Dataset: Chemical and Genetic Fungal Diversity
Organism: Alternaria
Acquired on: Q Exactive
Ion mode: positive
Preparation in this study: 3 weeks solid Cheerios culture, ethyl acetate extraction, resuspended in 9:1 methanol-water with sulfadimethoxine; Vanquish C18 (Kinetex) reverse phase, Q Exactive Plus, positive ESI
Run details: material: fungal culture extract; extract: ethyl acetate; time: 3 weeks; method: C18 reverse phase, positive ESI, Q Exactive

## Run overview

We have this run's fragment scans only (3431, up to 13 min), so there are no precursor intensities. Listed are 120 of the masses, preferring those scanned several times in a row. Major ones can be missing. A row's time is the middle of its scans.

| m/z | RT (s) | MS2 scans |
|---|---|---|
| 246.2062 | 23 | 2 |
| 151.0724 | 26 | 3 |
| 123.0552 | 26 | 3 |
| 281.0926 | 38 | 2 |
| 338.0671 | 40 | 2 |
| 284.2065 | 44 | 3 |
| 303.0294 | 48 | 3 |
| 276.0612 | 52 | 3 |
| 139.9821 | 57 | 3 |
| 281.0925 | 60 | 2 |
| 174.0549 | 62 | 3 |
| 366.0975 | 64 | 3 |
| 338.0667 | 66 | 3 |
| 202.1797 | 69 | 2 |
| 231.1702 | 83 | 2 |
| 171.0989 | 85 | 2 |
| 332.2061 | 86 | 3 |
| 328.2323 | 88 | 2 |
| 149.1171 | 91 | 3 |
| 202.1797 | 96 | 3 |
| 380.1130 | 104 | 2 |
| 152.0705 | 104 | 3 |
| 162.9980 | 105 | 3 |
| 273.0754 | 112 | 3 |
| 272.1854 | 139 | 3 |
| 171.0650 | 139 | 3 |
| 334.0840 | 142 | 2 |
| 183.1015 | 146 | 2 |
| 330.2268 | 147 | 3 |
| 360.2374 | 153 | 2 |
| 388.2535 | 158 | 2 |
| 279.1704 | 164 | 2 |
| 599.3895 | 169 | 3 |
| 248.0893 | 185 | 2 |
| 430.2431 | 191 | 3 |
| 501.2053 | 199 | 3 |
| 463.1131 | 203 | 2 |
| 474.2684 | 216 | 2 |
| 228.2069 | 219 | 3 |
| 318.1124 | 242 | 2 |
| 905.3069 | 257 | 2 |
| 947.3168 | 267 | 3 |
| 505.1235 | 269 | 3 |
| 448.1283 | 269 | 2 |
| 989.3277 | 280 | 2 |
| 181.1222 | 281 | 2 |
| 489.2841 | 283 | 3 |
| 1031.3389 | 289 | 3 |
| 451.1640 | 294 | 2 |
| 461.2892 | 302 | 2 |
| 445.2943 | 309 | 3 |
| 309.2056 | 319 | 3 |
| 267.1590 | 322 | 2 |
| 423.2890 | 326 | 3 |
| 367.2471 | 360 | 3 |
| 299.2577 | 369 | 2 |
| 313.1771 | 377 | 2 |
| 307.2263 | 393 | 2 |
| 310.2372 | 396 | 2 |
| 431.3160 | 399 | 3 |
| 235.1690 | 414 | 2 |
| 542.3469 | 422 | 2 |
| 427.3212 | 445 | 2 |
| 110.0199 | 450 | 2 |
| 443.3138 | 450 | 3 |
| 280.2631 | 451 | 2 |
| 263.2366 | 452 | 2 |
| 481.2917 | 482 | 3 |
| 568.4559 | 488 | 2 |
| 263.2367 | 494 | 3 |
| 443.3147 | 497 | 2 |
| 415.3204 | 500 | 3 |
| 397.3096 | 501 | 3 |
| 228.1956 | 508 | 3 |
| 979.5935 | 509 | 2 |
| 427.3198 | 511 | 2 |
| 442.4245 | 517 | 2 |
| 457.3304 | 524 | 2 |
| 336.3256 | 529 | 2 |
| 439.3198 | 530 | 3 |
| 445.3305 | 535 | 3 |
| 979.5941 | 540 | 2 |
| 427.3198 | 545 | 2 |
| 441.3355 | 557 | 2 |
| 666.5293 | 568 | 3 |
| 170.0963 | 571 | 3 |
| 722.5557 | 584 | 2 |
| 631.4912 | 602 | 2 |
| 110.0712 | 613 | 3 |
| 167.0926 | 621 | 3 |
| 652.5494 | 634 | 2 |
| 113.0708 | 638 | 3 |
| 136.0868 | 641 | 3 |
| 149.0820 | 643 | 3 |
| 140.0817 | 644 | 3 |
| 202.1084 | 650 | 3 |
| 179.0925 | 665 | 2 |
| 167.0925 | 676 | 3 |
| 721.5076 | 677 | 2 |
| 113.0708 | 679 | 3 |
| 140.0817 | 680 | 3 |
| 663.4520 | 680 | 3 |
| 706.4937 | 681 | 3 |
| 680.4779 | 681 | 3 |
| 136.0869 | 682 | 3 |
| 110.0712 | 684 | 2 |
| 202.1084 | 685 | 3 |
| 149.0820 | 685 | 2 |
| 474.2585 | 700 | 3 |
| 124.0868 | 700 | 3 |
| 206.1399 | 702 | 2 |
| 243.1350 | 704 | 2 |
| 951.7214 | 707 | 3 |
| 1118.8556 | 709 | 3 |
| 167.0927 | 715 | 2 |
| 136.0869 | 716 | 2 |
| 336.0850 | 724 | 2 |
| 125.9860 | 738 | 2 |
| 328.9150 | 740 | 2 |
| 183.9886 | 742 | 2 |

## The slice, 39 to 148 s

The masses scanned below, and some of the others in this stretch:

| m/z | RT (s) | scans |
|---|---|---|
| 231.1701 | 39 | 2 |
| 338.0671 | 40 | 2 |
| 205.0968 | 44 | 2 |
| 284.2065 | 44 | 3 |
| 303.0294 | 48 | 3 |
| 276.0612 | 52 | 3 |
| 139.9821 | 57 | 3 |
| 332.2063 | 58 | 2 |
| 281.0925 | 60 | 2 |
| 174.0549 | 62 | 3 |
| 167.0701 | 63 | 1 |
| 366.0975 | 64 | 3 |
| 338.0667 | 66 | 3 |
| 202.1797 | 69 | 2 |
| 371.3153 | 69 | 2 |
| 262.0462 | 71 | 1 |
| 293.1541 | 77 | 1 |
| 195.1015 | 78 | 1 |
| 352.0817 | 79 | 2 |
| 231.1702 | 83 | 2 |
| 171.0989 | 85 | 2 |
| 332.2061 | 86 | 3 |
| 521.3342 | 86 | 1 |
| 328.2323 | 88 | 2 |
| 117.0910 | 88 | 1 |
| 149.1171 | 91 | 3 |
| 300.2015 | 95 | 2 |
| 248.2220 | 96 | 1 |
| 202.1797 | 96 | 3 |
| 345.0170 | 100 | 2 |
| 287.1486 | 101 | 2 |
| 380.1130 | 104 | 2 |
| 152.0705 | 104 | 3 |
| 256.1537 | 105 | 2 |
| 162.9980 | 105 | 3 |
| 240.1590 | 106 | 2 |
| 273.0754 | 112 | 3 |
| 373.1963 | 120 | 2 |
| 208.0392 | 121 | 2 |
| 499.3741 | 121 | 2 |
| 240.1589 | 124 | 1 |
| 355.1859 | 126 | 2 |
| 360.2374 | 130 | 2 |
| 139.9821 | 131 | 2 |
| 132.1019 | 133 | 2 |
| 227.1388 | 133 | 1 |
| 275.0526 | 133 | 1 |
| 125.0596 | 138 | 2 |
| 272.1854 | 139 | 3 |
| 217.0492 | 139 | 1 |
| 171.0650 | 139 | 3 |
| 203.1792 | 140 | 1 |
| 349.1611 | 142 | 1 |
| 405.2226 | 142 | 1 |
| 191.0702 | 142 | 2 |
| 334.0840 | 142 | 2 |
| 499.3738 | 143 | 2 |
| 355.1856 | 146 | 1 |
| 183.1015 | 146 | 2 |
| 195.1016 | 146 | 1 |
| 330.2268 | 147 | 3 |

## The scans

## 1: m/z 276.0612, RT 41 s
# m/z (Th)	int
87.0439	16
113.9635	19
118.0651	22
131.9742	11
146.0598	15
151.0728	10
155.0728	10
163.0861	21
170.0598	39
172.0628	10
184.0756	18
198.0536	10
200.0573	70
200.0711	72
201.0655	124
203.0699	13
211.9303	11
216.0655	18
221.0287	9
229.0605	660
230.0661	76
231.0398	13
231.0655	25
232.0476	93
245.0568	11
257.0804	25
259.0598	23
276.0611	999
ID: Ion C12H10N3O5+, likely [M+H]+ of C12H9N3O5; structure open.

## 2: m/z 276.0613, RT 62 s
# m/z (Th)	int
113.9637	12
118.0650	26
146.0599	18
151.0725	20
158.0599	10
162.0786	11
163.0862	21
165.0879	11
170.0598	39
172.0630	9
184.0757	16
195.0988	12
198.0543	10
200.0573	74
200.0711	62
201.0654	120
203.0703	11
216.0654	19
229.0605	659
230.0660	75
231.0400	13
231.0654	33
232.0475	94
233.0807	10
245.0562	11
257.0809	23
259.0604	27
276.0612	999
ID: Ion C12H10N3O5+, likely [M+H]+ of C12H9N3O5; structure open.

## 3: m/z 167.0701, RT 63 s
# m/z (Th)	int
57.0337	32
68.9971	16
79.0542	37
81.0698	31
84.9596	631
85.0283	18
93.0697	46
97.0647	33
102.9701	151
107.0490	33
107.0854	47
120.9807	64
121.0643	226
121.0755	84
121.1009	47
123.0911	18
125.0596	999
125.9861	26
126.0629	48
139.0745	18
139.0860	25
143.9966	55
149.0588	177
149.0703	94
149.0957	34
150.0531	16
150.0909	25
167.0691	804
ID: Ion C9H11O3+, likely [M+H]+ of C9H10O3; structure open. Confidence 0.92.
Peak formulas, by exact mass:
167.0691: precursor
149.0588: C9H9O2+ (H2O lost)
125.0596: C7H9O2+ (C2H2O lost)
121.0643: C8H9O+ (CH2O2 lost)
93.0697: C7H9+ (C2H2O3 lost)

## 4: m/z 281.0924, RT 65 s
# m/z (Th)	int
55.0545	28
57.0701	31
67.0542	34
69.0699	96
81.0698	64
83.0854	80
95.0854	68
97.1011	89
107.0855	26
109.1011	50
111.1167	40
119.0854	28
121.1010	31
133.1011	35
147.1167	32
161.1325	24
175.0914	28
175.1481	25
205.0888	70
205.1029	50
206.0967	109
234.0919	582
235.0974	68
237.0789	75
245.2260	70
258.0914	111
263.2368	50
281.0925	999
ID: Small ions: 147.1167 C11H15+, 133.1011 C10H13+, 111.1167 C8H15+, 109.1011 C8H13+, 97.1011 C7H13+, 95.0854 C7H11+, 83.0854 C6H11+, 81.0698 C6H9+, 69.0699 C5H9+, 67.0542 C5H7+, 57.0701 C4H9+. No formula scored well. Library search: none.

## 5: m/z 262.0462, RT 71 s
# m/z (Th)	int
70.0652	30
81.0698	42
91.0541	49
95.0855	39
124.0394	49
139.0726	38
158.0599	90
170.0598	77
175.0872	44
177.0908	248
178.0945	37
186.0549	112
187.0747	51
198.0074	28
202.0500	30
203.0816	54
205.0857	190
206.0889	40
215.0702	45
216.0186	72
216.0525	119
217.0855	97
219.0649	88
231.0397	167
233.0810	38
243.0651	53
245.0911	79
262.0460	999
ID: Small ions: 124.0394 C6H6NO2+, 95.0855 C7H11+, 91.0541 C7H7+, 81.0698 C6H9+, 70.0652 C4H8N+. Often a marker: 91.0541 (benzyl or tropylium); isomers are possible. No formula scored well. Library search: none.

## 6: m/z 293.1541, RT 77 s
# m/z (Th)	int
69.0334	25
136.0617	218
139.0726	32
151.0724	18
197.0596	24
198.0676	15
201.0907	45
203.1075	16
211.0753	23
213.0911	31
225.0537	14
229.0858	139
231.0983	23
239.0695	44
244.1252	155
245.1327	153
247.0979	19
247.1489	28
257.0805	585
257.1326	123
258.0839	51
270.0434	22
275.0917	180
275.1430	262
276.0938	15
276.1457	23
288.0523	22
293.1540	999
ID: Mass differences fit H2O to 275.1430, 2 H2O to 257.1326. Small ions: 136.0617 C5H6N5+. Often a marker: 136.0617 (protonated adenine); isomers are possible. No formula scored well. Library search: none.

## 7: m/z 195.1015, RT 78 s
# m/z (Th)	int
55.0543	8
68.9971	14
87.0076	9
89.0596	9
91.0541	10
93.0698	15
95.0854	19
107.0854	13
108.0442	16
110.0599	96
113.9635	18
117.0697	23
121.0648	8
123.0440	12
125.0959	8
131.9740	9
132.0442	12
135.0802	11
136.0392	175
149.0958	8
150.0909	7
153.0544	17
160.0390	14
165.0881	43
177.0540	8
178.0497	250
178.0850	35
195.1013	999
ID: Tentative composition C11H15O3+. A better scan would help confirm this.

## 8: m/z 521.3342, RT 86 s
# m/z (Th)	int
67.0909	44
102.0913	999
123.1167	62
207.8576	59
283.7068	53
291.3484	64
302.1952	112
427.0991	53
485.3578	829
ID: Composition C30H46N2NaO4+; not identified further. This ion alone may not settle the call. Confidence 0.96.
Peak formulas, by exact mass:
302.1952: C16H27N2NaO2+•
102.0913: C5H12NO+

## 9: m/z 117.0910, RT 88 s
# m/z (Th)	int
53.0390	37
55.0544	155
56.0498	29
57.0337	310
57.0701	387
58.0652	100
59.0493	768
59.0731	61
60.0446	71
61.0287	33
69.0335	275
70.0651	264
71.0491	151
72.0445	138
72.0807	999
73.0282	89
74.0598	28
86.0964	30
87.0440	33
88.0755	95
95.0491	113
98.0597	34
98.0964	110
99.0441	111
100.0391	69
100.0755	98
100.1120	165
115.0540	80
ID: The ion at 59.0493 would be the monomer if this is a proton-bound dimer. Mass differences fit C2H6O to 71.0491, C2H4O2 to 57.0701. Small ions: 88.0755 C4H10NO+, 73.0282 C3H5O2+, 72.0807 C4H10N+, 72.0445 C3H6NO+, 71.0491 C4H7O+, 70.0651 C4H8N+, 60.0446 C2H6NO+, 59.0493 C3H7O+, 58.0652 C3H8N+, 57.0701 C4H9+, 57.0337 C3H5O+, 55.0544 C4H7+. Often a marker: 70.0651 (proline immonium); isomers are possible. No formula scored well. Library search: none.

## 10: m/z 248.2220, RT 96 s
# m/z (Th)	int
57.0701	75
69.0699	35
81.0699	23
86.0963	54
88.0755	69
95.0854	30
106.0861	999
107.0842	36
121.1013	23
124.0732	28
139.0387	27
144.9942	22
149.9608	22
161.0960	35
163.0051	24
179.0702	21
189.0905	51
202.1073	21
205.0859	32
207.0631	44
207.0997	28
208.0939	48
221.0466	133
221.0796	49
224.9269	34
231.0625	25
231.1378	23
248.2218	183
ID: Small ions: 106.0861 C4H12NO2+, 88.0755 C4H10NO+, 86.0963 C5H12N+, 57.0701 C4H9+. Formula candidates: C13H30NO3+, score 0.26. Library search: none.

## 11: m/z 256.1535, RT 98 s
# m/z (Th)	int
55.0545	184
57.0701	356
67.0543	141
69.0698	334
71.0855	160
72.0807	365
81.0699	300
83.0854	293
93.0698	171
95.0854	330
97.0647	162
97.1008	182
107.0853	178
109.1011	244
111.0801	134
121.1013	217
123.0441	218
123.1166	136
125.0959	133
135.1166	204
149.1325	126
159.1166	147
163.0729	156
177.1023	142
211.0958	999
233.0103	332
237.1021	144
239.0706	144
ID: Tentative composition C13H22NO4+. Confidence 0.77.
Peak formulas, by exact mass:
211.0958: C11H15O4+ (C2H7N lost)
159.1166: C12H15+
149.1325: C11H17+
135.1166: C10H15+
125.0959: C8H13O+
123.0441: C7H7O2+
111.0801: C7H11O+
109.1011: C8H13+
107.0853: C8H11+
97.1008: C7H13+
97.0647: C6H9O+
95.0854: C7H11+
93.0698: C7H9+
83.0854: C6H11+
81.0699: C6H9+
71.0855: C5H11+
69.0698: C5H9+
67.0543: C5H7+
57.0701: C4H9+
55.0545: C4H7+

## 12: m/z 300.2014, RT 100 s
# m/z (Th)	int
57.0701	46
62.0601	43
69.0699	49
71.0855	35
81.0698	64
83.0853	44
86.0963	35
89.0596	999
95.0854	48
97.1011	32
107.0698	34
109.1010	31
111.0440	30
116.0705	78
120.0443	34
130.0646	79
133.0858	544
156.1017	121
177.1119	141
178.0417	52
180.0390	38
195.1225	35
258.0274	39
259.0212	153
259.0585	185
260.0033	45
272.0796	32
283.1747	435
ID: C12H26O7, seen as [M+NH4]+; assigned to Hexaethylene glycol, OCCOCCOCCOCCOCCOCCO. Confidence 0.91. Class: Organooxygen compounds.
Peak formulas, by exact mass:
283.1747: C12H27O7+ (NH3 lost)
156.1017: C8H14NO2+
133.0858: C6H13O3+ from *CCOCCOCCO
95.0854: C7H11+
89.0596: C4H9O2+ from *CCOCCO
83.0853: C6H11+
81.0698: C6H9+
69.0699: C5H9+
57.0701: C4H9+
Ranked candidates for C12H26O7 [M+NH4]+:
Hexaethylene glycol, OCCOCCOCCOCCOCCOCCO, p=91%
other, p=9%

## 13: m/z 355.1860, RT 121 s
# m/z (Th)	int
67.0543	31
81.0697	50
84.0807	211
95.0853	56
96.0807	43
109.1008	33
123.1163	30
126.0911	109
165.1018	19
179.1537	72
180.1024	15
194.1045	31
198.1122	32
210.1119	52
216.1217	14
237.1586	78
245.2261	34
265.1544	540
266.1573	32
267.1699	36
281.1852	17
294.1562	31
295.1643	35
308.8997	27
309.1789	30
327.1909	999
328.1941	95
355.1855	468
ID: Composition C17H27N2O6+; not identified further. Confidence 0.99.
Peak formulas, by exact mass:
355.1855: precursor
327.1909: C16H27N2O5+ (CO lost)
265.1544: C14H21N2O3+ (C3H6O3 lost)
237.1586: C13H21N2O2+
210.1119: C11H16NO3+
179.1537: C11H19N2+
126.0911: C7H12NO+
96.0807: C6H10N+
95.0853: C7H11+
84.0807: C5H10N+
81.0697: C6H9+

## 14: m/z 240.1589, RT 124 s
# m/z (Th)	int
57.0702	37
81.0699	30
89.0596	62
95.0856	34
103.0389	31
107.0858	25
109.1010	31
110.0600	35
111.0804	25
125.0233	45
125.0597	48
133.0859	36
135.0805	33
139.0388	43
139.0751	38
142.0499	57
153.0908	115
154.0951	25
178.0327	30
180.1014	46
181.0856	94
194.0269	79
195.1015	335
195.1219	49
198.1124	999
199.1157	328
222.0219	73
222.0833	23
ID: Ion C13H22NO3+, likely [M+H]+ of C13H21NO3; structure open. A better scan would help confirm this. Confidence 0.71.
Peak formulas, by exact mass:
198.1124: C10H16NO3+ (C3H6 lost)
195.1015: C11H15O3+ (C2H7N lost)
181.0856: C10H13O3+ (C3H9N lost)
180.1014: C10H14NO2+ (C3H8O lost)
153.0908: C9H13O2+ (C4H9NO lost)
142.0499: C6H8NO3+ (C7H14 lost)
139.0388: C7H7O3+
125.0597: C7H9O2+
125.0233: C6H5O3+

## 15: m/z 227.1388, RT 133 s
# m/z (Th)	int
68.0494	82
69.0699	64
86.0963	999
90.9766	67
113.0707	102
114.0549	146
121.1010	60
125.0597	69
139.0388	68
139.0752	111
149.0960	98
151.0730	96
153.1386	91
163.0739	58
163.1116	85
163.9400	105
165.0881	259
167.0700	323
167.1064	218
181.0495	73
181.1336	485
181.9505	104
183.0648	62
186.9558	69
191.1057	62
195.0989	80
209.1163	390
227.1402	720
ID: Ion C11H19N2O3+, likely [M+H]+ of C11H18N2O3; structure open. Confidence 0.84.
Peak formulas, by exact mass:
227.1402: precursor
181.1336: C10H17N2O+ (CH2O2 lost)
167.1064: C10H15O2+ (CH4N2O lost)
167.0700: C9H11O3+ (C2H8N2 lost)
153.1386: C9H17N2+ (C2H2O3 lost)
149.0960: C10H13O+ (CH6N2O2 lost)
139.0752: C8H11O2+ (C3H8N2O lost)
139.0388: C7H7O3+ (C4H12N2 lost)
125.0597: C7H9O2+
114.0549: C5H8NO2+
113.0707: C5H9N2O+
86.0963: C5H12N+
69.0699: C5H9+
68.0494: C4H6N+

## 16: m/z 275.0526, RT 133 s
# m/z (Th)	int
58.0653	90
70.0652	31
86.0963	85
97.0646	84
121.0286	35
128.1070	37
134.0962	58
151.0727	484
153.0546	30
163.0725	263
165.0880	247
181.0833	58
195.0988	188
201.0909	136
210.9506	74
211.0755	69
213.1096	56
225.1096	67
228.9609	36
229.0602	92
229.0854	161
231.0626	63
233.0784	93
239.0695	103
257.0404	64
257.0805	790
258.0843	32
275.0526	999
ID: Small ions: 97.0646 C6H9O+, 58.0653 C3H8N+. No formula scored well. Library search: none.

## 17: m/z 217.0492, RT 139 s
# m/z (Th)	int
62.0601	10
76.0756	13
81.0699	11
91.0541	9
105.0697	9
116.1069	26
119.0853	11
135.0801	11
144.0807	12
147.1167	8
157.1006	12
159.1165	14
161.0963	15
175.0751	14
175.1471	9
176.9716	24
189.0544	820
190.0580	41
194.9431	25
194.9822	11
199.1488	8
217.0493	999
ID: Composition C12H9O4+; not identified further. This ion alone may not settle the call. Confidence 0.98.
Peak formulas, by exact mass:
217.0493: precursor
189.0544: C11H9O3+ (CO lost)

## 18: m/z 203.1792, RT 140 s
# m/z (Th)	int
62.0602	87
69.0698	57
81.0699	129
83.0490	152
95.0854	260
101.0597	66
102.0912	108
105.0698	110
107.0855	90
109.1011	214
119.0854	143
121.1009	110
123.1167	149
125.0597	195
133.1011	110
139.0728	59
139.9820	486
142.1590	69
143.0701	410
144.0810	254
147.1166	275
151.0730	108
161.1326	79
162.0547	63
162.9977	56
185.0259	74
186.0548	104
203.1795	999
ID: Composition C15H23+; not identified further.

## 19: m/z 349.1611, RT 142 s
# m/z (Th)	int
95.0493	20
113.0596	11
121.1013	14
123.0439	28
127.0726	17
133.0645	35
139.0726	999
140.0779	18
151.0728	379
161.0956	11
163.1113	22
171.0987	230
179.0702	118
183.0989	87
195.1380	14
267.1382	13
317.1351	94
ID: No formula scored well. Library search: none.

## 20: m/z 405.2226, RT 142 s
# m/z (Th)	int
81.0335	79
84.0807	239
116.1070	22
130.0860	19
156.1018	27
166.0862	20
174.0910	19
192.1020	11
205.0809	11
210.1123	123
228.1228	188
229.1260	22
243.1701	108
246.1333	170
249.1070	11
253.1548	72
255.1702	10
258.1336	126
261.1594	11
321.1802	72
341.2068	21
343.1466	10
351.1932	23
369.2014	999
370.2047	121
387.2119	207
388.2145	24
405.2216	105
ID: Ion C18H33N2O8+, likely [M+H]+ of C18H32N2O8; structure open. Confidence 0.86. Class: Carboxylic acids and derivatives.
Peak formulas, by exact mass:
405.2216: precursor
387.2119: C18H31N2O7+ (H2O lost)
369.2014: C18H29N2O6+ (2 H2O lost)
321.1802: C17H25N2O4+
258.1336: C12H20NO5+
253.1548: C13H21N2O3+
246.1333: C11H20NO5+
243.1701: C12H23N2O3+
228.1228: C11H18NO4+
210.1123: C11H16NO3+
84.0807: C5H10N+
81.0335: C5H5O+

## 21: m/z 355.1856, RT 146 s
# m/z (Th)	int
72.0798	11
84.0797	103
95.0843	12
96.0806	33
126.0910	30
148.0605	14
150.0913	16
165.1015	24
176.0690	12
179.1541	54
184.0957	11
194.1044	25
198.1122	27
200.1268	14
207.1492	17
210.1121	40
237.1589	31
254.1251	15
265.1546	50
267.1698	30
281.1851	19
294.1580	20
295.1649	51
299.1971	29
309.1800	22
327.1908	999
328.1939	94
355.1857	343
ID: Composition C17H27N2O6+; not identified further. Confidence 0.99.
Peak formulas, by exact mass:
355.1857: precursor
327.1908: C16H27N2O5+ (CO lost)
295.1649: C15H23N2O4+ (C2H4O2 lost)
265.1546: C14H21N2O3+ (C3H6O3 lost)
210.1121: C11H16NO3+
179.1541: C11H19N2+
84.0797: C5H10N+

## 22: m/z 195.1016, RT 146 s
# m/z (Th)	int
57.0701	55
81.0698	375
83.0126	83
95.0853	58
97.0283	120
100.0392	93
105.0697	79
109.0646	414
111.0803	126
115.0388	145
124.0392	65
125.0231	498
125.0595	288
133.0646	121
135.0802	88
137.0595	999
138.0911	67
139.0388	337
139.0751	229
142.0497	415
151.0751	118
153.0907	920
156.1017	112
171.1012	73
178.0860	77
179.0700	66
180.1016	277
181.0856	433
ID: Ion C11H15O3+, likely [M+H]+ of C11H14O3; structure open. Confidence 0.75.
Peak formulas, by exact mass:
181.0856: C10H13O3+ (CH2 lost)
179.0700: C10H11O3+ (CH4 lost)
153.0907: C9H13O2+ (C2H2O lost)
151.0751: C9H11O2+ (C2H4O lost)
139.0751: C8H11O2+ (C3H4O lost)
139.0388: C7H7O3+ (C4H8 lost)
137.0595: C8H9O2+ (C3H6O lost)
135.0802: C9H11O+ (C2H4O2 lost)
133.0646: C9H9O+ (C2H6O2 lost)
125.0595: C7H9O2+ (C4H6O lost)
125.0231: C6H5O3+ (C5H10 lost)
115.0388: C5H7O3+ (C6H8 lost)
111.0803: C7H11O+ (C4H4O2 lost)
109.0646: C7H9O+ (C4H6O2 lost)
105.0697: C8H9+ (C3H6O3 lost)
97.0283: C5H5O2+ (C6H10O lost)
95.0853: C7H11+
83.0126: C4H3O2+
81.0698: C6H9+
57.0701: C4H9+

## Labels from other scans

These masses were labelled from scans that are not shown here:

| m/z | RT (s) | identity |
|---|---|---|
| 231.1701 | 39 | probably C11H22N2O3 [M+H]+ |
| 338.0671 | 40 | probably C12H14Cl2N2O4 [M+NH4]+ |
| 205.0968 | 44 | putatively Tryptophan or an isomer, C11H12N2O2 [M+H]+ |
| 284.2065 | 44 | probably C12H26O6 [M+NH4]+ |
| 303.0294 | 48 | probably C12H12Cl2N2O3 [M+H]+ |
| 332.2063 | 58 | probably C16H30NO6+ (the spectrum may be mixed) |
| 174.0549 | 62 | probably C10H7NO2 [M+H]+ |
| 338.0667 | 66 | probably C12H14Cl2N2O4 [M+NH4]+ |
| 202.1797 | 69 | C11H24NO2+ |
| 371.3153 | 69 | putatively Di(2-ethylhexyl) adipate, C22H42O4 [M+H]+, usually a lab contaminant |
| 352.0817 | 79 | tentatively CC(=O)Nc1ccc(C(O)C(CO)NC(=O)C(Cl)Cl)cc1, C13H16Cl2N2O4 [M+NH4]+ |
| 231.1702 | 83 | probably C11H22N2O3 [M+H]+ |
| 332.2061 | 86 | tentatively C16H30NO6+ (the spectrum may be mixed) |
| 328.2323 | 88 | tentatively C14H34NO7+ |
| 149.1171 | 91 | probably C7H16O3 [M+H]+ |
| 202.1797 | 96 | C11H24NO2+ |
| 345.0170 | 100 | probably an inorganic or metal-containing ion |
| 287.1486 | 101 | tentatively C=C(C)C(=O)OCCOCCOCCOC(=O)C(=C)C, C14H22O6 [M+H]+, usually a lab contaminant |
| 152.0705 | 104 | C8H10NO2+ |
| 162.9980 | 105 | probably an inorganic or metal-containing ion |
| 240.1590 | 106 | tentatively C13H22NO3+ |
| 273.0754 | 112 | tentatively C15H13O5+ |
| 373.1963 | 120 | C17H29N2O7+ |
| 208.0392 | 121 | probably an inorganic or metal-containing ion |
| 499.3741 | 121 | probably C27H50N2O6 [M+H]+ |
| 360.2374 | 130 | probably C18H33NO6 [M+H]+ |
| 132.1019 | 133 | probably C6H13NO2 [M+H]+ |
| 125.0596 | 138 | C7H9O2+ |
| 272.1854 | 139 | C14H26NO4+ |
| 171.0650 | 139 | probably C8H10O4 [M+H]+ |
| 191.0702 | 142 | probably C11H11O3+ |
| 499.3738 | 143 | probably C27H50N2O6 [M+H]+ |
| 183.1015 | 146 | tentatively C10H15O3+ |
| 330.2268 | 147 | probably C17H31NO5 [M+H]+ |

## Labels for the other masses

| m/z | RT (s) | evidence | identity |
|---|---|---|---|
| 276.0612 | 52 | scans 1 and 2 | probably C12H9N3O5 [M+H]+ |
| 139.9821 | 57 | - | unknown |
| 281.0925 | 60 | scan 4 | unknown |
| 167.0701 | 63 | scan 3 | probably C9H10O3 [M+H]+ |
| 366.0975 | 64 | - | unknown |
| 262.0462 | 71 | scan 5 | unknown |
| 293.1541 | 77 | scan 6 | unknown |
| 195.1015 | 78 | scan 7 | tentatively C11H15O3+ |
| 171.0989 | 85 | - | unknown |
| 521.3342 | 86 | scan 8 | probably C30H46N2NaO4+ |
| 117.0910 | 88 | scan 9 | unknown |
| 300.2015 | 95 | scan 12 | Hexaethylene glycol, C12H26O7 [M+NH4]+, usually a lab contaminant |
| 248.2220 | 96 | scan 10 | unknown |
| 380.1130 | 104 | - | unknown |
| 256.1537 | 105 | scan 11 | tentatively C13H22NO4+ |
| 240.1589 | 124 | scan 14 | probably C13H21NO3 [M+H]+ |
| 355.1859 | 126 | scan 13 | C17H27N2O6+ |
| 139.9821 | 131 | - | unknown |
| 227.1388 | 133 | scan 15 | probably C11H18N2O3 [M+H]+ |
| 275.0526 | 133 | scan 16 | unknown |
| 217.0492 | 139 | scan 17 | probably C12H9O4+ |
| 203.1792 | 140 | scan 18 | probably C15H23+ |
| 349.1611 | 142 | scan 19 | unknown |
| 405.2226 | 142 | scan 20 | probably C18H32N2O8 [M+H]+ |
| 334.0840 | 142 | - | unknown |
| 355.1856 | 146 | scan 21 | C17H27N2O6+ |
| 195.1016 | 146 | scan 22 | probably C11H14O3 [M+H]+ |